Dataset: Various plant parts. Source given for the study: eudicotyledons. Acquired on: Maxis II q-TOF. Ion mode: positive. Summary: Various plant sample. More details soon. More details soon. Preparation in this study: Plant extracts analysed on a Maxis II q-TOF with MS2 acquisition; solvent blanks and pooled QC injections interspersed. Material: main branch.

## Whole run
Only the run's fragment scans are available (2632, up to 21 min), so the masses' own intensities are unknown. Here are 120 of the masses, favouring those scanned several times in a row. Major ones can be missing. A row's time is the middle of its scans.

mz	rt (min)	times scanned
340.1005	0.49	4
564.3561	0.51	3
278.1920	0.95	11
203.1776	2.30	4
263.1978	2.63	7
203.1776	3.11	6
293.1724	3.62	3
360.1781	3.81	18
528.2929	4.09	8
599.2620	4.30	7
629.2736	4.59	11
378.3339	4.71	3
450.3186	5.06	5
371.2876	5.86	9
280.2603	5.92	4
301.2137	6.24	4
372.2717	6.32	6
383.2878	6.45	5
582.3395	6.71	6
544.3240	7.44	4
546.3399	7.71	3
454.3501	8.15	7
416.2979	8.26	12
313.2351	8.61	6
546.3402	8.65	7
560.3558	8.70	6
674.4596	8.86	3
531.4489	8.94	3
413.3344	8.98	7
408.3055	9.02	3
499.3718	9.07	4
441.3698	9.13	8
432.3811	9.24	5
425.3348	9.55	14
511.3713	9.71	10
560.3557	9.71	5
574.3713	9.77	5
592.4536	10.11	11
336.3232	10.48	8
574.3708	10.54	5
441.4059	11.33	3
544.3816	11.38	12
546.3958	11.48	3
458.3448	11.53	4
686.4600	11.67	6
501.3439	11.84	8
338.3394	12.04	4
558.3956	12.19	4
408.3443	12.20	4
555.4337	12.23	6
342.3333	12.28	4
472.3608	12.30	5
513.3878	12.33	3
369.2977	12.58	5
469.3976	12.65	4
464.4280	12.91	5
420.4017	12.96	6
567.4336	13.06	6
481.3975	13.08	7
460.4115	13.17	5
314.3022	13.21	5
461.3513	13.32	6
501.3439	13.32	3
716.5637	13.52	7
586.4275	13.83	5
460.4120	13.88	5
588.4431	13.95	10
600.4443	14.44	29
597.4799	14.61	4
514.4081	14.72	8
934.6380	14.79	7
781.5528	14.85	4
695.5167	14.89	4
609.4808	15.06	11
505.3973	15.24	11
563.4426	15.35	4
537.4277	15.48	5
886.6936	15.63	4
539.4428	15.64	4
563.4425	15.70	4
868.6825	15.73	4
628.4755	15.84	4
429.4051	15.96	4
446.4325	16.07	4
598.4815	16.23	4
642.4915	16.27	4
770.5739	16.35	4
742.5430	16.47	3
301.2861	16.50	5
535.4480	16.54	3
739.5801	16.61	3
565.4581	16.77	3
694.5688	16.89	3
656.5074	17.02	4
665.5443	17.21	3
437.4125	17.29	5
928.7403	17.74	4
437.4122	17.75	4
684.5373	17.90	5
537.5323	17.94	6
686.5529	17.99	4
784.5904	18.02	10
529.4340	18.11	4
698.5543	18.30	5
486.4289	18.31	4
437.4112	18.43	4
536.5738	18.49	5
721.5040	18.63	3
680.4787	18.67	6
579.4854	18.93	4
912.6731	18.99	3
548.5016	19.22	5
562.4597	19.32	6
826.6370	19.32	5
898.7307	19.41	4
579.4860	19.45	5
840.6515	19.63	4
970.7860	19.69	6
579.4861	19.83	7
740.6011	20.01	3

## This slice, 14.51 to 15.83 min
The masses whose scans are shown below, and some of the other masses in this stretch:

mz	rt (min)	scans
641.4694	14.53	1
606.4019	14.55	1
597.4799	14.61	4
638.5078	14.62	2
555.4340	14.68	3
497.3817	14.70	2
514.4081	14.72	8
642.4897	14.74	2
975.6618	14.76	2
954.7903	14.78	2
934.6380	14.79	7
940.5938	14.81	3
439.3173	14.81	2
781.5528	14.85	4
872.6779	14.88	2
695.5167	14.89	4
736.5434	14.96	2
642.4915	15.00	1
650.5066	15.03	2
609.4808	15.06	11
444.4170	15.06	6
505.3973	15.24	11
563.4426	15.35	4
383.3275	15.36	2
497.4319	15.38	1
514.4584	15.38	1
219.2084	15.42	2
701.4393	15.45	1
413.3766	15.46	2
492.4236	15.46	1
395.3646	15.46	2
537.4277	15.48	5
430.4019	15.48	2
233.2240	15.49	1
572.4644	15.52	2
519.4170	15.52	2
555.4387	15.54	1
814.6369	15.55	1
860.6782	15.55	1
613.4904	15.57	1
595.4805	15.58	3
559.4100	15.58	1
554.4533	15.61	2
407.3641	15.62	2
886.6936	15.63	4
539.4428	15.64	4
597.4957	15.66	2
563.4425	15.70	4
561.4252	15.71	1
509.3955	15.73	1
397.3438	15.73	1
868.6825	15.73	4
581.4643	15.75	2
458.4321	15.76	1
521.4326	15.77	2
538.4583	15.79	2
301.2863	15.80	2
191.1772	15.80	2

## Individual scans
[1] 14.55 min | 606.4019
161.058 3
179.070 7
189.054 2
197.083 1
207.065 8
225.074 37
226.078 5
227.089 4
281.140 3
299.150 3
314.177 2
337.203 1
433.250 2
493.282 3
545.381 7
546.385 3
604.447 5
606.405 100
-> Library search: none. Formula candidates: C34H56NO8+ 0.09.

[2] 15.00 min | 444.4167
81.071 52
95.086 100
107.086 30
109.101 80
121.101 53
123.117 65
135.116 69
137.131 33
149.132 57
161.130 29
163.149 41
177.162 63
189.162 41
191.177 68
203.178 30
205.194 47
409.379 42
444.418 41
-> The ion is C30H54NO+.
Fragment ions: 444.418 = C30H54NO+ precursor; 409.379 = C30H49+ loss of H2O + NH3; 205.194 = C15H25+; 203.178 = C15H23+; 189.162 = C14H21+; 177.162 = C13H21+; 163.149 = C12H19+; 149.132 = C11H17+; 137.131 = C10H17+; 135.116 = C10H15+; 123.117 = C9H15+; 121.101 = C9H13+; 109.101 = C8H13+; 107.086 = C8H11+; 95.086 = C7H11+; 81.071 = C6H9+

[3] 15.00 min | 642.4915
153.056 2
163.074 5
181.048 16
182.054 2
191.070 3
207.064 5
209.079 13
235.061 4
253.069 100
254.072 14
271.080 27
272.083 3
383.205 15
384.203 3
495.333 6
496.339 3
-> Likely formula C36H64O8 ([M+NH4]+, ion C36H68NO8+).
Fragment ions: 271.080 = C12H15O7+; 253.069 = C12H13O6+; 209.079 = C11H13O4+; 207.064 = C11H11O4+; 181.048 = C9H9O4+; 163.074 = C10H11O2+

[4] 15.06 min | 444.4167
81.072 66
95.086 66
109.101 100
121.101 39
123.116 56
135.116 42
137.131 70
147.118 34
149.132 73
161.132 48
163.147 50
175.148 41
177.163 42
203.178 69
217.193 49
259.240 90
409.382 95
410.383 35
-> Likely formula C30H50O ([M+NH4]+, ion C30H54NO+).
Ranked candidates: 2,3-Oxidosqualene, CC(C)=CCCC(C)=CCCC(C)=CCCC=C(C)CCC=C(C)CCC1OC1(C)C as [M+NH4]+ (18%); C=CC(C)(O)CCC=C(C)CCC=C(C)CCC=C(C)CCC=C(C)CCC=C(C)C as [M+NH4]+ (4%); 12-hydroxysqualene, CC(C)=CCCC(C)=CCCC(C)=CCC(O)C=C(C)CCC=C(C)CCC=C(C)C as [M+NH4]+ (3%); CC(C)=CCCC(C)(O)C1CCC2(C)C1CCC1C3(C)CCC(N)C(C)(C)C3CCC12C as [M+H]+ (3%); something else (72%)
Fragment ions: 409.382 = C30H49+ loss of H2O + NH3; 259.240 = C19H31+; 217.193 = C16H25+; 203.178 = C15H23+; 177.163 = C13H21+; 175.148 = C13H19+; 163.147 = C12H19+; 161.132 = C12H17+; 149.132 = C11H17+; 147.118 = C11H15+; 137.131 = C10H17+; 135.116 = C10H15+; 123.116 = C9H15+; 121.101 = C9H13+; 109.101 = C8H13+; 95.086 = C7H11+

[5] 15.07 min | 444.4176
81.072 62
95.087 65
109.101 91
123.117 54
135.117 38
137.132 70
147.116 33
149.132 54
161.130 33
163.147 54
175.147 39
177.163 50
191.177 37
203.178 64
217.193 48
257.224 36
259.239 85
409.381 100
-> Likely formula C30H50O ([M+NH4]+, ion C30H54NO+).
Ranked candidates: 2,3-Oxidosqualene, CC(C)=CCCC(C)=CCCC(C)=CCCC=C(C)CCC=C(C)CCC1OC1(C)C as [M+NH4]+ (18%); C=CC(C)(O)CCC=C(C)CCC=C(C)CCC=C(C)CCC=C(C)CCC=C(C)C as [M+NH4]+ (4%); 12-hydroxysqualene, CC(C)=CCCC(C)=CCCC(C)=CCC(O)C=C(C)CCC=C(C)CCC=C(C)C as [M+NH4]+ (3%); CC(C)=CCCC(C)(O)C1CCC2(C)C1CCC1C3(C)CCC(N)C(C)(C)C3CCC12C as [M+H]+ (3%); something else (72%)
Fragment ions: 409.381 = C30H49+ loss of H2O + NH3; 259.239 = C19H31+; 257.224 = C19H29+; 217.193 = C16H25+; 203.178 = C15H23+; 191.177 = C14H23+; 177.163 = C13H21+; 175.147 = C13H19+; 163.147 = C12H19+; 161.130 = C12H17+; 149.132 = C11H17+; 147.116 = C11H15+; 137.132 = C10H17+; 135.117 = C10H15+; 123.117 = C9H15+; 109.101 = C8H13+; 95.087 = C7H11+; 81.072 = C6H9+

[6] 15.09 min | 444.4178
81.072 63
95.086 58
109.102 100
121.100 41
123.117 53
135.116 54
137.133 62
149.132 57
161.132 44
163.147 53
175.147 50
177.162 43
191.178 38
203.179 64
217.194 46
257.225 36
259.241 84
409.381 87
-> Likely formula C30H50O ([M+NH4]+, ion C30H54NO+).
Ranked candidates: 2,3-Oxidosqualene, CC(C)=CCCC(C)=CCCC(C)=CCCC=C(C)CCC=C(C)CCC1OC1(C)C as [M+NH4]+ (18%); C=CC(C)(O)CCC=C(C)CCC=C(C)CCC=C(C)CCC=C(C)CCC=C(C)C as [M+NH4]+ (4%); 12-hydroxysqualene, CC(C)=CCCC(C)=CCCC(C)=CCC(O)C=C(C)CCC=C(C)CCC=C(C)C as [M+NH4]+ (3%); CC(C)=CCCC(C)(O)C1CCC2(C)C1CCC1C3(C)CCC(N)C(C)(C)C3CCC12C as [M+H]+ (3%); something else (72%)
Fragment ions: 409.381 = C30H49+ loss of H2O + NH3; 259.241 = C19H31+; 257.225 = C19H29+; 217.194 = C16H25+; 203.179 = C15H23+; 191.178 = C14H23+; 177.162 = C13H21+; 175.147 = C13H19+; 163.147 = C12H19+; 161.132 = C12H17+; 149.132 = C11H17+; 137.133 = C10H17+; 135.116 = C10H15+; 123.117 = C9H15+; 121.100 = C9H13+; 109.102 = C8H13+; 95.086 = C7H11+

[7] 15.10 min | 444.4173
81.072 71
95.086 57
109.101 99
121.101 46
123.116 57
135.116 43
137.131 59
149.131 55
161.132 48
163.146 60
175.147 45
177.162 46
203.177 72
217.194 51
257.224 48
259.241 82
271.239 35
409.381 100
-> Likely formula C30H50O ([M+NH4]+, ion C30H54NO+).
Ranked candidates: 2,3-Oxidosqualene, CC(C)=CCCC(C)=CCCC(C)=CCCC=C(C)CCC=C(C)CCC1OC1(C)C as [M+NH4]+ (18%); C=CC(C)(O)CCC=C(C)CCC=C(C)CCC=C(C)CCC=C(C)CCC=C(C)C as [M+NH4]+ (4%); 12-hydroxysqualene, CC(C)=CCCC(C)=CCCC(C)=CCC(O)C=C(C)CCC=C(C)CCC=C(C)C as [M+NH4]+ (3%); CC(C)=CCCC(C)(O)C1CCC2(C)C1CCC1C3(C)CCC(N)C(C)(C)C3CCC12C as [M+H]+ (3%); something else (72%)
Fragment ions: 409.381 = C30H49+ loss of H2O + NH3; 271.239 = C20H31+; 259.241 = C19H31+; 257.224 = C19H29+; 217.194 = C16H25+; 203.177 = C15H23+; 177.162 = C13H21+; 175.147 = C13H19+; 163.146 = C12H19+; 161.132 = C12H17+; 149.131 = C11H17+; 137.131 = C10H17+; 135.116 = C10H15+; 123.116 = C9H15+; 121.101 = C9H13+; 109.101 = C8H13+; 95.086 = C7H11+

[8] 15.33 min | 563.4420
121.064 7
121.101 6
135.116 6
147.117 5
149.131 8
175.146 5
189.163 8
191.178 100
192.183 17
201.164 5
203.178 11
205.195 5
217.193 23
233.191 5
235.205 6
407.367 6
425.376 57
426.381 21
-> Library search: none. Formula candidates: C38H59O3+ 0.21.

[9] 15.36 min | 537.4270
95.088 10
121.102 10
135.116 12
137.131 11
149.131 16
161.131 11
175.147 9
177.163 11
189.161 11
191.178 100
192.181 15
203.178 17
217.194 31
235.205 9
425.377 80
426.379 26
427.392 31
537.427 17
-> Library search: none. Formula candidates: C31H57N2O5+ 0.27. Low-mass fragments fit 121.102 C9H13+.

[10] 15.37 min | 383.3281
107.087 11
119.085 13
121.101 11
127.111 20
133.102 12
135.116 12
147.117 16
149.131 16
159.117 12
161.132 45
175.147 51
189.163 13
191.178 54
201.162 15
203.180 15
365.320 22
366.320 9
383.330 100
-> The ion is C27H43O+.
Fragment ions: 383.330 = C27H43O+ precursor; 365.320 = C27H41+ loss of H2O; 203.180 = C15H23+; 201.162 = C15H21+; 191.178 = C14H23+; 189.163 = C14H21+; 175.147 = C13H19+; 161.132 = C12H17+; 159.117 = C12H15+; 149.131 = C11H17+; 147.117 = C11H15+; 135.116 = C10H15+; 133.102 = C10H13+; 127.111 = C8H15O+; 121.101 = C9H13+; 119.085 = C9H11+; 107.087 = C8H11+

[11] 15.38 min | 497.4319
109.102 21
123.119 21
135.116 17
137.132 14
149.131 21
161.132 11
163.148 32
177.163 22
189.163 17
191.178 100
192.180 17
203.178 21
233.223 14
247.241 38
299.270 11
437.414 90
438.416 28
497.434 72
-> Ion formula probably C34H57O2+.
Ranked candidates for C34H56O2 [M+H]+: C=C(CCC(C)C1CCC2(C)C3CCC4C(C)(C)C(OC(C)=O)CCC45C(C)C35CCC12C)C(C)C (6%); C=CCOC1CCC2(C)C(CCC3(C)C2CCC2C4C(C(=C)C)CCC4(CCO)CCC23C)C1(C)C (4%); C=C(C)C(CC)CCC(C)C1CCC2(C)C3CCC4C(C)(C)C(OC(C)=O)CCC45CC35CCC12C (3%); something else (87%)
Fragment ions: 497.434 = C34H57O2+ precursor; 437.414 = C32H53+ loss of C2H4O2; 299.270 = C22H35+; 247.241 = C18H31+; 233.223 = C17H29+; 203.178 = C15H23+; 191.178 = C14H23+; 189.163 = C14H21+; 177.163 = C13H21+; 163.148 = C12H19+; 161.132 = C12H17+; 149.131 = C11H17+; 137.132 = C10H17+; 135.116 = C10H15+; 109.102 = C8H13+

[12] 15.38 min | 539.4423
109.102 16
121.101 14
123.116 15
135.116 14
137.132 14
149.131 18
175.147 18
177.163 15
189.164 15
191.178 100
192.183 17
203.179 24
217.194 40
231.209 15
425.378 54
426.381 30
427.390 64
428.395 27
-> Ion formula probably C36H59O3+.
Fragment ions: 427.390 = C30H51O+; 425.378 = C30H49O+; 231.209 = C17H27+; 217.194 = C16H25+; 203.179 = C15H23+; 191.178 = C14H23+; 189.164 = C14H21+; 177.163 = C13H21+; 175.147 = C13H19+; 149.131 = C11H17+; 137.132 = C10H17+; 135.116 = C10H15+; 123.116 = C9H15+; 121.101 = C9H13+; 109.102 = C8H13+

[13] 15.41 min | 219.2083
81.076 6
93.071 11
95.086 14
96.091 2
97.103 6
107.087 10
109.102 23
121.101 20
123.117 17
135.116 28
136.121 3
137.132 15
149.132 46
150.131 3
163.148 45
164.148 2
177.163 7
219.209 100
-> The ion is C16H27+. A better scan would help confirm this.
Fragment ions: 219.209 = C16H27+ precursor; 177.163 = C13H21+ loss of C3H6; 163.148 = C12H19+ loss of C4H8; 149.132 = C11H17+ loss of C5H10; 137.132 = C10H17+ loss of C6H10; 135.116 = C10H15+ loss of C6H12; 123.117 = C9H15+ loss of C7H12; 121.101 = C9H13+ loss of C7H14; 109.102 = C8H13+; 107.087 = C8H11+; 97.103 = C7H13+; 95.086 = C7H11+; 93.071 = C7H9+

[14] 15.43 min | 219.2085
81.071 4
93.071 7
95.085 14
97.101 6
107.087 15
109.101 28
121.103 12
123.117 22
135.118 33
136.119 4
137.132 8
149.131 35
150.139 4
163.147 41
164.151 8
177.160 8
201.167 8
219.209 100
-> The ion is C16H27+.
Fragment ions: 219.209 = C16H27+ precursor; 163.147 = C12H19+ loss of C4H8; 149.131 = C11H17+ loss of C5H10; 137.132 = C10H17+ loss of C6H10; 135.118 = C10H15+ loss of C6H12; 123.117 = C9H15+ loss of C7H12; 121.103 = C9H13+ loss of C7H14; 109.101 = C8H13+; 107.087 = C8H11+; 97.101 = C7H13+; 95.085 = C7H11+; 93.071 = C7H9+; 81.071 = C6H9+

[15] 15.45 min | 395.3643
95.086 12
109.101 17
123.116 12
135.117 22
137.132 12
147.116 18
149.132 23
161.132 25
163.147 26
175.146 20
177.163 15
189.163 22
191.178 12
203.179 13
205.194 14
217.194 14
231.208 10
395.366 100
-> Ion formula probably C29H47+.
Fragment ions: 395.366 = C29H47+ precursor; 231.208 = C17H27+; 217.194 = C16H25+; 205.194 = C15H25+; 203.179 = C15H23+; 191.178 = C14H23+; 189.163 = C14H21+; 177.163 = C13H21+; 175.146 = C13H19+; 163.147 = C12H19+; 161.132 = C12H17+; 149.132 = C11H17+; 147.116 = C11H15+; 137.132 = C10H17+; 135.117 = C10H15+; 123.116 = C9H15+; 109.101 = C8H13+; 95.086 = C7H11+

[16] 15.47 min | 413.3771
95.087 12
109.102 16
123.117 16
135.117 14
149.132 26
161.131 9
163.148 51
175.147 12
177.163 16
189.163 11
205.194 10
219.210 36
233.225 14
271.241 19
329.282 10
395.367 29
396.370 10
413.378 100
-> The ion is C29H49O+.
Fragment ions: 413.378 = C29H49O+ precursor; 395.367 = C29H47+ loss of H2O; 329.282 = C23H37O+ loss of C6H12; 271.241 = C20H31+; 233.225 = C17H29+; 219.210 = C16H27+; 205.194 = C15H25+; 189.163 = C14H21+; 177.163 = C13H21+; 175.147 = C13H19+; 163.148 = C12H19+; 161.131 = C12H17+; 149.132 = C11H17+; 135.117 = C10H15+; 123.117 = C9H15+; 109.102 = C8H13+; 95.087 = C7H11+

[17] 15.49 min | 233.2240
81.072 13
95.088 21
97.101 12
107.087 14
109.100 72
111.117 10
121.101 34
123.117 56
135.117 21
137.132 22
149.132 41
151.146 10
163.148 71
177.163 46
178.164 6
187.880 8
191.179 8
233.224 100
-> Ion formula probably C17H29+.
Fragment ions: 233.224 = C17H29+ precursor; 191.179 = C14H23+ loss of C3H6; 177.163 = C13H21+ loss of C4H8; 163.148 = C12H19+ loss of C5H10; 151.146 = C11H19+ loss of C6H10; 149.132 = C11H17+ loss of C6H12; 137.132 = C10H17+ loss of C7H12; 135.117 = C10H15+ loss of C7H14; 123.117 = C9H15+; 121.101 = C9H13+; 111.117 = C8H15+; 109.100 = C8H13+; 107.087 = C8H11+; 97.101 = C7H13+

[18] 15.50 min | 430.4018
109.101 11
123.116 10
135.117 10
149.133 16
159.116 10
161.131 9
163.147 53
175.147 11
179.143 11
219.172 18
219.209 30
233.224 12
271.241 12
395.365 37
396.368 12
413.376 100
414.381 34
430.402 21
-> Ion formula probably C29H52NO+. This ion alone may not settle the call.
Fragment ions: 430.402 = C29H52NO+ precursor; 413.376 = C29H49O+ loss of NH3; 395.365 = C29H47+ loss of H2O + NH3; 271.241 = C20H31+; 233.224 = C17H29+; 219.209 = C16H27+; 219.172 = C15H23O+; 179.143 = C12H19O+; 175.147 = C13H19+; 163.147 = C12H19+; 161.131 = C12H17+; 159.116 = C12H15+; 149.133 = C11H17+; 135.117 = C10H15+; 123.116 = C9H15+; 109.101 = C8H13+

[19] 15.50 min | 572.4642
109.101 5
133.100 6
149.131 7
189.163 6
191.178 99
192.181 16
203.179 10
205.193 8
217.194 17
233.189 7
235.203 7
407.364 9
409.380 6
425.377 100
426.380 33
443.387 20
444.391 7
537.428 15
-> Likely formula C36H58O4 ([M+NH4]+, ion C36H62NO4+).
Ranked candidates for C36H58O4 [M+NH4]+: CC=CC=CC(=O)OC1CCC2(C)C(CCC3(C)C2CC(O)C2C(C4(C)CCCC(C)(C)O4)CCC23C)C1(C)C (16%); something else (84%)
Fragment ions: 537.428 = C36H57O3+ loss of H2O + NH3; 443.387 = C30H51O2+; 425.377 = C30H49O+; 409.380 = C30H49+; 407.364 = C30H47+; 235.203 = C16H27O+; 233.189 = C16H25O+; 217.194 = C16H25+; 205.193 = C15H25+; 203.179 = C15H23+; 191.178 = C14H23+; 189.163 = C14H21+; 149.131 = C11H17+; 133.100 = C10H13+; 109.101 = C8H13+

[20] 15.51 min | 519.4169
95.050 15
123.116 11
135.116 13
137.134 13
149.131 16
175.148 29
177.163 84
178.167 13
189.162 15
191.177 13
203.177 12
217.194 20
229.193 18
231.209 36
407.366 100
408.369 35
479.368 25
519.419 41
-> Ion formula probably C31H55N2O4+. This ion alone may not settle the call.
Fragment ions: 519.419 = C31H55N2O4+ precursor; 231.209 = C17H27+; 217.194 = C16H25+; 191.177 = C14H23+; 189.162 = C14H21+; 177.163 = C13H21+; 175.148 = C13H19+; 149.131 = C11H17+; 137.134 = C10H17+; 135.116 = C10H15+; 123.116 = C9H15+; 95.050 = C6H7O+

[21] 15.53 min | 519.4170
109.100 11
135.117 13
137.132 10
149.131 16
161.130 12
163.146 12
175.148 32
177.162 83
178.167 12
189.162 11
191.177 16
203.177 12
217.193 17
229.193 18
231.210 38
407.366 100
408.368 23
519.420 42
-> The ion is C31H55N2O4+. This ion alone may not settle the call.
Fragment ions: 519.420 = C31H55N2O4+ precursor; 231.210 = C17H27+; 189.162 = C14H21+; 177.162 = C13H21+; 175.148 = C13H19+; 163.146 = C12H19+; 161.130 = C12H17+; 149.131 = C11H17+; 137.132 = C10H17+; 135.117 = C10H15+; 109.100 = C8H13+

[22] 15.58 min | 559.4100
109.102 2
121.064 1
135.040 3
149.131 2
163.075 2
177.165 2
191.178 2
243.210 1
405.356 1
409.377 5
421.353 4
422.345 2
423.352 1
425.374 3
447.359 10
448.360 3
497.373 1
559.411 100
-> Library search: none. Formula candidates: C33H55N2O5+ 0.16. Low-mass fragments fit 109.102 C8H13+.

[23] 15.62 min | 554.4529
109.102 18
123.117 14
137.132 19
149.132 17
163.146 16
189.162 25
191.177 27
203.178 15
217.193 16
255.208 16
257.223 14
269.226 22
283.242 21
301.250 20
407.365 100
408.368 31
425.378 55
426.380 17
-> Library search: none. Formula candidates: C31H60N3O5+ 0.13. Low-mass fragments fit 109.102 C8H13+.

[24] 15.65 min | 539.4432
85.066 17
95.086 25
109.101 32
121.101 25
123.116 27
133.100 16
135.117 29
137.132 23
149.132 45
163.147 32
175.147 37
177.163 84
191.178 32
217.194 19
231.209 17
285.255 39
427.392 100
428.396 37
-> Ion formula probably C36H59O3+.
Fragment ions: 427.392 = C30H51O+; 285.255 = C21H33+; 231.209 = C17H27+; 217.194 = C16H25+; 191.178 = C14H23+; 177.163 = C13H21+; 175.147 = C13H19+; 163.147 = C12H19+; 149.132 = C11H17+; 137.132 = C10H17+; 135.117 = C10H15+; 133.100 = C10H13+; 123.116 = C9H15+; 121.101 = C9H13+; 109.101 = C8H13+; 95.086 = C7H11+; 85.066 = C5H9O+

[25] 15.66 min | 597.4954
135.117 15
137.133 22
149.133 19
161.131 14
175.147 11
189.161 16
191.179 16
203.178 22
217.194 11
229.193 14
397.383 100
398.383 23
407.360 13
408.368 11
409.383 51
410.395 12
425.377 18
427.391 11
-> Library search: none. Formula candidates: C38H65N2O3+ 0.09.

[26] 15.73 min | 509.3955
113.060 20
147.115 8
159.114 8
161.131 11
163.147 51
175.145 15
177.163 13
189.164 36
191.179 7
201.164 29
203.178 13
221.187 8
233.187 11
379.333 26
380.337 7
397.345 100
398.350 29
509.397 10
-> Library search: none. Formula candidates: C29H53N2O5+ 0.24.

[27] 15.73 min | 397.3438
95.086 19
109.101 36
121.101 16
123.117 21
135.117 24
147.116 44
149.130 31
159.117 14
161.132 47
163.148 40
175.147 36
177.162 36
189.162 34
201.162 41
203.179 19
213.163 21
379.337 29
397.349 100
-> Ion formula probably C28H45O+.
Fragment ions: 397.349 = C28H45O+ precursor; 379.337 = C28H43+ loss of H2O; 213.163 = C16H21+; 203.179 = C15H23+; 201.162 = C15H21+; 189.162 = C14H21+; 177.162 = C13H21+; 175.147 = C13H19+; 163.148 = C12H19+; 161.132 = C12H17+; 159.117 = C12H15+; 149.130 = C11H17+; 147.116 = C11H15+; 135.117 = C10H15+; 123.117 = C9H15+; 121.101 = C9H13+; 109.101 = C8H13+; 95.086 = C7H11+

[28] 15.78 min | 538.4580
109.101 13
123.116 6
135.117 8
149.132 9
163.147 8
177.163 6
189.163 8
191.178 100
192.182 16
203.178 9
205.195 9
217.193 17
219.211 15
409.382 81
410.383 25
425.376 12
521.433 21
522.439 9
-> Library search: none. Formula candidates: C31H60N3O4+ 0.73. If C31H60N3O4+: assigned ions: 521.433 C31H57N2O4+, 219.211 C16H27+, 217.193 C16H25+, 205.195 C15H25+, 203.178 C15H23+, 191.178 C14H23+, 189.163 C14H21+, 177.163 C13H21+, 163.147 C12H19+, 149.132 C11H17+, 135.117 C10H15+, 123.116 C9H15+, 109.101 C8H13+. Losses from the precursor: NH3 to 521.433.

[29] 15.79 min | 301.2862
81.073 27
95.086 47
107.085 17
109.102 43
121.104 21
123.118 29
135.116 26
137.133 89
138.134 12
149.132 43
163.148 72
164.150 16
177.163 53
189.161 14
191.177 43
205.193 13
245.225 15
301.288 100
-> Ion formula probably C22H37+.
Fragment ions: 301.288 = C22H37+ precursor; 245.225 = C18H29+ loss of C4H8; 205.193 = C15H25+ loss of C7H12; 191.177 = C14H23+; 177.163 = C13H21+; 163.148 = C12H19+; 149.132 = C11H17+; 137.133 = C10H17+; 135.116 = C10H15+; 123.118 = C9H15+; 109.102 = C8H13+; 107.085 = C8H11+; 95.086 = C7H11+

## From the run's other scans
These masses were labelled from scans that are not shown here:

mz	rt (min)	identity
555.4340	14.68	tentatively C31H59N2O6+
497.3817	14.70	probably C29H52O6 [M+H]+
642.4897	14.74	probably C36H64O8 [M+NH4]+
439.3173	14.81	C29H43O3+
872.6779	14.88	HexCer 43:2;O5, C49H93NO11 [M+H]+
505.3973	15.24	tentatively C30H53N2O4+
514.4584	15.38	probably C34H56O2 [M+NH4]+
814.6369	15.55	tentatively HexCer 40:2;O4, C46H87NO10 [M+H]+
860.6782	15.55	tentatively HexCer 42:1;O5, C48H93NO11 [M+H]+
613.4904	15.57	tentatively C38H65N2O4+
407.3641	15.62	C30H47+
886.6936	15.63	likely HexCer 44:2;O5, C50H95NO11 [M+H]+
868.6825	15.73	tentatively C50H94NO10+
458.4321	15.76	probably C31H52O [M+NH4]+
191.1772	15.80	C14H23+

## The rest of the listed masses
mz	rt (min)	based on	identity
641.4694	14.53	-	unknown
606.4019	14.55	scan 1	unknown
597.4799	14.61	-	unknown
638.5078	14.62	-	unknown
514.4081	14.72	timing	probably [M+NH4]+ of the molecule that gives 497.3817 (C29H52O6)
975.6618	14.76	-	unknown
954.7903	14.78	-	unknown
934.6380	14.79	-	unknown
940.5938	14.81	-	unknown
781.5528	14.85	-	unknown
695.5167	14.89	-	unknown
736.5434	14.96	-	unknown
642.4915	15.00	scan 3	probably C36H64O8 [M+NH4]+
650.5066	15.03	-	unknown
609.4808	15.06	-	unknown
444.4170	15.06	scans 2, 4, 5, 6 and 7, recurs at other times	probably C30H50O [M+NH4]+ (perhaps background, or a peak's tail)
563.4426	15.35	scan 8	unknown
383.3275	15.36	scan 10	C27H43O+
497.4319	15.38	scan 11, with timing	probably [M+H]+ of the molecule that gives 514.4584 (C34H56O2)
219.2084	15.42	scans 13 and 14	probably C16H27+
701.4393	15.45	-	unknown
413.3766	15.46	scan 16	C29H49O+
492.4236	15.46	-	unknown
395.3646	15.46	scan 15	tentatively C29H47+
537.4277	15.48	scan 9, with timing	probably [M+H-H2O]+ of the molecule that gives 572.4644 (C36H58O4)
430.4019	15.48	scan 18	tentatively C29H52NO+
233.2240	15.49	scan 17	tentatively C17H29+
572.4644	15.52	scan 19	probably C36H58O4 [M+NH4]+
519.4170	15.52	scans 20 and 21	tentatively C31H55N2O4+
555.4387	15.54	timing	probably [M+H]+ of the molecule that gives 572.4644 (C36H58O4)
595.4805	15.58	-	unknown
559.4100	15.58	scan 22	unknown
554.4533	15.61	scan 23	unknown
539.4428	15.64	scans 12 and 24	tentatively C36H59O3+
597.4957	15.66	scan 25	unknown
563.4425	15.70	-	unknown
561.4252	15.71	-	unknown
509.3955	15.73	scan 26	unknown
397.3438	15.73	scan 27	tentatively C28H45O+
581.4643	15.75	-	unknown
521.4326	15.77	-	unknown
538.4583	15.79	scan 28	unknown
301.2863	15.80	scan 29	tentatively C22H37+

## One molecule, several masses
- At 14.70 min, 2 masses probably come from one molecule, C29H52O6: 497.3817 [M+H]+ and 514.4081 [M+NH4]+.
- At 15.38 min, 2 masses probably come from one molecule, C34H56O2: 514.4584 [M+NH4]+ and 497.4319 [M+H]+.
- At 15.52 min, 3 masses probably come from one molecule, C36H58O4: 572.4644 [M+NH4]+, 555.4387 [M+H]+ and 537.4277 [M+H-H2O]+.